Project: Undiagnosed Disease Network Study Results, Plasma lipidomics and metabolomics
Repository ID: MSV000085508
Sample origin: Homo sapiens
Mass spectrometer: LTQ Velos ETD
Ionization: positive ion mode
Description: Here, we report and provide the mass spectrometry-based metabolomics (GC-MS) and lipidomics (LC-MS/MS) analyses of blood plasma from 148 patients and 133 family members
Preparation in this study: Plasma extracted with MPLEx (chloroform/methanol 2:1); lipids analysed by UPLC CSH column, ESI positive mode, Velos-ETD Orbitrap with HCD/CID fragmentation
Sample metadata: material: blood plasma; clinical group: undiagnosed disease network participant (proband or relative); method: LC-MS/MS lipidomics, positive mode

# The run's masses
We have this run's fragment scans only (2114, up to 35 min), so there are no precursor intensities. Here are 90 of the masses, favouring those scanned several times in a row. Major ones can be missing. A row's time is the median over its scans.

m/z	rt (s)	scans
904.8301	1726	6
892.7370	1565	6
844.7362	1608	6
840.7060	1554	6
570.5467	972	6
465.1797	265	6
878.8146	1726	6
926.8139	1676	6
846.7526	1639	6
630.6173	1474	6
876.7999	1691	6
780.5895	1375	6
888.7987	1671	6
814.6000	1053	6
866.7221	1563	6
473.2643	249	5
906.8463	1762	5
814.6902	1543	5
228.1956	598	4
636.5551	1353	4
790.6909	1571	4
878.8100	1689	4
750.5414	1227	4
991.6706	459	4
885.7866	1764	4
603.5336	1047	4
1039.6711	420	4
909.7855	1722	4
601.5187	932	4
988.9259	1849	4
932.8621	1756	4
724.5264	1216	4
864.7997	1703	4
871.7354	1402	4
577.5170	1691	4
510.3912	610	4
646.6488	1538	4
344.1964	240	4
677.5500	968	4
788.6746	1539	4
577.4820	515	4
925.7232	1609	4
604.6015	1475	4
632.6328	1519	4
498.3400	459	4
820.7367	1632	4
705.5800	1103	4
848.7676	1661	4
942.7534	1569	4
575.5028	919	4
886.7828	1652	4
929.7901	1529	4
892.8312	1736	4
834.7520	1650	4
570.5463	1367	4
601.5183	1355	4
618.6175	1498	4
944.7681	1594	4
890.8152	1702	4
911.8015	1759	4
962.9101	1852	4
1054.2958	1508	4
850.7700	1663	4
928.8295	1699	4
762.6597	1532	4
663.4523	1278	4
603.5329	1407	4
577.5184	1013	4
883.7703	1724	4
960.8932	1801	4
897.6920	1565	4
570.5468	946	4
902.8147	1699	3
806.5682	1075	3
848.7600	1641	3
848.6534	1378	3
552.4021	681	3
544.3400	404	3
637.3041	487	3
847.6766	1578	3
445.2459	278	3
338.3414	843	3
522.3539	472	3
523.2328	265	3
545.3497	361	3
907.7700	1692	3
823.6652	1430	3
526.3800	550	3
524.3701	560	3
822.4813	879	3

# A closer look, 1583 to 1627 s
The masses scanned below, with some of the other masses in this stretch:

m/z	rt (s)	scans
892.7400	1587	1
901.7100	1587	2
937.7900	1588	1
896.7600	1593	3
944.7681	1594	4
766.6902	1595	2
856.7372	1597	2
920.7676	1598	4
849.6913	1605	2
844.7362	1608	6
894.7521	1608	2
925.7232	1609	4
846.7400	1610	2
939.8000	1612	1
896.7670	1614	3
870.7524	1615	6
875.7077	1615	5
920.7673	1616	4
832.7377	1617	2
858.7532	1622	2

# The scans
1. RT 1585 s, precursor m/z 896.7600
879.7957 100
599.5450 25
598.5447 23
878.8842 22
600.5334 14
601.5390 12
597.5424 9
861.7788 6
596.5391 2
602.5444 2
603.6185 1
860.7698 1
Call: Tentative composition C57H100NO6+. What was isolated is the M+2 isotope of that ion.

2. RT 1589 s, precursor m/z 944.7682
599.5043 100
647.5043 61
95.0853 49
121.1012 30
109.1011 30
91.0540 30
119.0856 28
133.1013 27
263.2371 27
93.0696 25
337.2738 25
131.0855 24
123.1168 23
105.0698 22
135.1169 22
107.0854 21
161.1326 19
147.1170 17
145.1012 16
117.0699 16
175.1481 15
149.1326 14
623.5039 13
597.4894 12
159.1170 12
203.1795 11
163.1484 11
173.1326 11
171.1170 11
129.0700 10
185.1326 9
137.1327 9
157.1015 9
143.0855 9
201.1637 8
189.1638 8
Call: [M+NH4]+ of TG 58:10, C61H98O6 (rule-based lipid annotation). Only the total of carbons and double bonds is known.
Annotated peaks:
91.0540 = C7H7+
93.0696 = C7H9+
95.0853 = C7H11+
105.0698 = C8H9+
107.0854 = C8H11+
109.1011 = C8H13+
117.0699 = C9H9+
119.0856 = C9H11+
121.1012 = C9H13+
123.1168 = C9H15+
129.0700 = C10H9+
131.0855 = C10H11+
133.1013 = C10H13+
135.1169 = C10H15+
137.1327 = C10H17+
143.0855 = C11H11+
145.1012 = C11H13+
147.1170 = C11H15+
149.1326 = C11H17+
157.1015 = C12H13+
159.1170 = C12H15+
161.1326 = C12H17+
163.1484 = C12H19+
171.1170 = C13H15+
173.1326 = C13H17+
175.1481 = C13H19+
185.1326 = C14H17+
189.1638 = C14H21+
201.1637 = C15H21+
203.1795 = C15H23+
263.2371 = C18H31O+
337.2738 = C21H37O3+
597.4894 = C39H65O4+
599.5043 = C39H67O4+
623.5039 = C41H67O4+
647.5043 = C43H67O4+

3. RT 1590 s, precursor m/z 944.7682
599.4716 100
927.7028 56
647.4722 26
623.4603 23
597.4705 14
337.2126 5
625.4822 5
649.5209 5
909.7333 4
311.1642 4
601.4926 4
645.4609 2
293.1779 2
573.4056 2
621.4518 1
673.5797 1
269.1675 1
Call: Tentative composition C61H102NO6+.

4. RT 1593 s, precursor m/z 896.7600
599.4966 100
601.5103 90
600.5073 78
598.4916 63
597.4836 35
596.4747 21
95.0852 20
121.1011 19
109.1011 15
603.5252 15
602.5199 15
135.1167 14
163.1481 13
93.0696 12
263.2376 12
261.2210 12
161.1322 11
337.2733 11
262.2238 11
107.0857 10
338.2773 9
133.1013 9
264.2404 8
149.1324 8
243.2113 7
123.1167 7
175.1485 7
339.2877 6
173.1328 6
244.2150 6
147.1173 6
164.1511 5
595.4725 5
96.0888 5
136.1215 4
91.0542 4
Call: Tentative composition C57H100NO6+. What was isolated is the M+2 isotope of that ion.

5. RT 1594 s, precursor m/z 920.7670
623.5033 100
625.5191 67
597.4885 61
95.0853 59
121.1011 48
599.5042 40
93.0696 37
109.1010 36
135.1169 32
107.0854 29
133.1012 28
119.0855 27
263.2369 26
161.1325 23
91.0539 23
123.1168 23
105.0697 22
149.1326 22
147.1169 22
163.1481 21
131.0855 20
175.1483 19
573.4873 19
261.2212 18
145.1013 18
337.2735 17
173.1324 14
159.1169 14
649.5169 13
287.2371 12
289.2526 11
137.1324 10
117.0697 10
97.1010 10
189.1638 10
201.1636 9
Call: triacylglycerol; TG 56:8; C59H98O6; [M+NH4]+. Sum composition; the individual chains are not resolved.
Annotated peaks:
91.0539 = C7H7+
93.0696 = C7H9+
95.0853 = C7H11+
97.1010 = C7H13+
105.0697 = C8H9+
107.0854 = C8H11+
109.1010 = C8H13+
117.0697 = C9H9+
119.0855 = C9H11+
121.1011 = C9H13+
123.1168 = C9H15+
131.0855 = C10H11+
133.1012 = C10H13+
135.1169 = C10H15+
137.1324 = C10H17+
145.1013 = C11H13+
147.1169 = C11H15+
149.1326 = C11H17+
159.1169 = C12H15+
161.1325 = C12H17+
163.1481 = C12H19+
173.1324 = C13H17+
175.1483 = C13H19+
189.1638 = C14H21+
201.1636 = C15H21+
261.2212 = C18H29O+
263.2369 = C18H31O+
287.2371 = C20H31O+
289.2526 = C20H33O+
337.2735 = C21H37O3+
573.4873 = C37H65O4+
597.4885 = C39H65O4+
599.5042 = C39H67O4+
623.5033 = C41H67O4+
625.5191 = C41H69O4+
649.5169 = C43H69O4+

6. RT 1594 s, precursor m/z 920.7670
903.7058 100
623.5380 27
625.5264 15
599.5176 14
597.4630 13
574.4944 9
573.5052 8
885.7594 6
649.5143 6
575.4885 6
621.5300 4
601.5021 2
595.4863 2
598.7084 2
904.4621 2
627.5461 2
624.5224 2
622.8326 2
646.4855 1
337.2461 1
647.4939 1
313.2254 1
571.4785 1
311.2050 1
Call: Composition C59H102NO6+; not identified further. Much of the strong signal is not assigned to this ion.

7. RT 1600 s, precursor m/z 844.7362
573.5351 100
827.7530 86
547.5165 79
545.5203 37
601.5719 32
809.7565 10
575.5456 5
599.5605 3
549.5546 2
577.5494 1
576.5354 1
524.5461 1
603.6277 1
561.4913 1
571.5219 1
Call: Composition C53H98NO6+; not identified further. This scan alone may not settle the call.

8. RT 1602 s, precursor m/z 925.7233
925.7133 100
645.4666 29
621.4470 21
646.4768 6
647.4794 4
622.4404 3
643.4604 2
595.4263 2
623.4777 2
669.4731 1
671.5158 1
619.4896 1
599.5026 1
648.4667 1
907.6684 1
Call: Composition C59H98NaO6+; not identified further. This scan alone may not settle the call.

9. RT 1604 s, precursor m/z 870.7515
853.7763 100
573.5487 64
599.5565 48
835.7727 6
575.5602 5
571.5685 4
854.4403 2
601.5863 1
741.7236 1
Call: Tentative composition C55H100NO6+. This scan alone may not settle the call.

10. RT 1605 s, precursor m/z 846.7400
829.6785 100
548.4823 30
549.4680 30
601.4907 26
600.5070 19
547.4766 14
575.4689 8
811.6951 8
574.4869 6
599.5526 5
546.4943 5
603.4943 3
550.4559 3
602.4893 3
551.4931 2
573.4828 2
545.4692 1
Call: Tentative composition C53H98NO6+. What was isolated is the M+2 isotope of that ion.

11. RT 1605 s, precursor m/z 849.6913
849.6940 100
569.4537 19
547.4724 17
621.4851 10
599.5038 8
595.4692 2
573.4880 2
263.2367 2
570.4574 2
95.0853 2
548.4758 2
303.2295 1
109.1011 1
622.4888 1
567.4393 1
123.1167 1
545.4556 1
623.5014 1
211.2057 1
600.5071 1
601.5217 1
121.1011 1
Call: Tentative composition C53H94NaO6+.
Annotated peaks:
95.0853 = C7H11+
109.1011 = C8H13+
123.1167 = C9H15+
211.2057 = C14H27O+
263.2367 = C18H31O+
303.2295 = C18H32NaO2+
547.4724 = C35H63O4+
573.4880 = C37H65O4+
599.5038 = C39H67O4+
621.4851 = C39H66NaO4+
849.6940 = C53H94NaO6+ precursor

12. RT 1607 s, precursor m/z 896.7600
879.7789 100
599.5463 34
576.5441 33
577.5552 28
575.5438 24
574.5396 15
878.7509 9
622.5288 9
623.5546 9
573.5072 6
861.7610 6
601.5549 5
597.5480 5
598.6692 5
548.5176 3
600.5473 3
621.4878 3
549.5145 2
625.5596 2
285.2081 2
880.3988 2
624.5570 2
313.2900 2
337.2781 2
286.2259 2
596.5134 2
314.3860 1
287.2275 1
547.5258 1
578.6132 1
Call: Tentative composition C57H100NO6+. What was isolated is the M+2 isotope of that ion.

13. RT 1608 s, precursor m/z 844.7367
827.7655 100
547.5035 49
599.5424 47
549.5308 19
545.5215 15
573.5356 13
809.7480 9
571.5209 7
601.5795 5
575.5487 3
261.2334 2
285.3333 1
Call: Composition C53H98NO6+; not identified further. This scan alone may not settle the call.

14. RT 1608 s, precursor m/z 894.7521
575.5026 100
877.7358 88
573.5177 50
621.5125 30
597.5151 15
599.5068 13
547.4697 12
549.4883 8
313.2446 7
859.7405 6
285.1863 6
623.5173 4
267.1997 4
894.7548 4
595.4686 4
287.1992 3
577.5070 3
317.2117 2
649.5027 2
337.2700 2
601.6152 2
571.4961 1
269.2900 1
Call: Composition C57H100NO6+; not identified further. This scan alone may not settle the call.

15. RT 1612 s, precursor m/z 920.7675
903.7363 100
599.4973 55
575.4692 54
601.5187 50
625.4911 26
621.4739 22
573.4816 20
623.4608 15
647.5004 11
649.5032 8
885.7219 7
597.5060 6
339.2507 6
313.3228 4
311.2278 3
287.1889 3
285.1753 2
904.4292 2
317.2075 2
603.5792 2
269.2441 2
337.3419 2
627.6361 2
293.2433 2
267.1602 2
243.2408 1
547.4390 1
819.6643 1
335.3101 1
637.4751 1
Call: Composition C59H102NO6+; not identified further.

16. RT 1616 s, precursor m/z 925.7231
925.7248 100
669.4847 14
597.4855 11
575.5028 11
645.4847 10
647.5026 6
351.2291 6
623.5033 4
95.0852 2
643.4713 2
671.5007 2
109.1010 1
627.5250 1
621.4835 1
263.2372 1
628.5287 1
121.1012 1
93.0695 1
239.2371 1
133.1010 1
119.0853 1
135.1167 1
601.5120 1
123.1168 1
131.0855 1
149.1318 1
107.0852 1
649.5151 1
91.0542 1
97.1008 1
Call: Likely formula C59H98O6 ([M+Na]+, ion C59H98NaO6+). Likely class: Glycerolipids.
Annotated peaks:
93.0695 = C7H9+
95.0852 = C7H11+
107.0852 = C8H11+
109.1010 = C8H13+
119.0853 = C9H11+
121.1012 = C9H13+
123.1168 = C9H15+
131.0855 = C10H11+
133.1010 = C10H13+
135.1167 = C10H15+
149.1318 = C11H17+
239.2371 = C16H31O+
263.2372 = C18H31O+
351.2291 = C22H32NaO2+
621.4835 = C39H66NaO4+
649.5151 = C41H70NaO4+
669.4847 = C43H66NaO4+
925.7248 = C59H98NaO6+ precursor

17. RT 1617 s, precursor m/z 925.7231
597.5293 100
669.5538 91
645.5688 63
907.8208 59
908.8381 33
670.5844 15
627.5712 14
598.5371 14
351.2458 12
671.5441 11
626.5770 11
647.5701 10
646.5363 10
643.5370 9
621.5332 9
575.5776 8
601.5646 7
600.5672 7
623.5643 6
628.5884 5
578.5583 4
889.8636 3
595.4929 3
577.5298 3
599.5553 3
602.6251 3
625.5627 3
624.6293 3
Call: Composition C59H98NaO6+; not identified further. This scan alone may not settle the call.

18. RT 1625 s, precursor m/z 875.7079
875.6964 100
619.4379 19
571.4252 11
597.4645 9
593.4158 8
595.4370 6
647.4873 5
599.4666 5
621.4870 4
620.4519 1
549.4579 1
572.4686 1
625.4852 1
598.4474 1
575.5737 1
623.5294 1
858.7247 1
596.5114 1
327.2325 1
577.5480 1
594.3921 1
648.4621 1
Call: Tentative composition C55H96NaO6+. This scan alone may not settle the call.

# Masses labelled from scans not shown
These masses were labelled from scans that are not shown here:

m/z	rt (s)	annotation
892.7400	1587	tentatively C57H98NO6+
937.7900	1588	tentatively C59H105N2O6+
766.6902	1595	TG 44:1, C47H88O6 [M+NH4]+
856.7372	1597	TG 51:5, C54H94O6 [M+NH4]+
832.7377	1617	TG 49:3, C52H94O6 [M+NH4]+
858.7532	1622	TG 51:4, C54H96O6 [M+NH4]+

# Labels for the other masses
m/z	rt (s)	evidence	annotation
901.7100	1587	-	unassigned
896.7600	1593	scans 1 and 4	perhaps an isotope peak of C57H100NO6+
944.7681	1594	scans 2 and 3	TG 58:10, C61H98O6 [M+NH4]+
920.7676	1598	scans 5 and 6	TG 56:8, C59H98O6 [M+NH4]+
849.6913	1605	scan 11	tentatively C53H94NaO6+
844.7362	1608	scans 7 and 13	probably C53H98NO6+
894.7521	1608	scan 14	probably C57H100NO6+
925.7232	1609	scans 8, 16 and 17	probably C59H98O6 [M+Na]+
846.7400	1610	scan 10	perhaps an isotope peak of C53H98NO6+
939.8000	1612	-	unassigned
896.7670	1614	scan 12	perhaps an isotope peak of C57H100NO6+
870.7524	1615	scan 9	tentatively C55H100NO6+
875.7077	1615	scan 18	tentatively C55H96NaO6+
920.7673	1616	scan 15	probably C59H102NO6+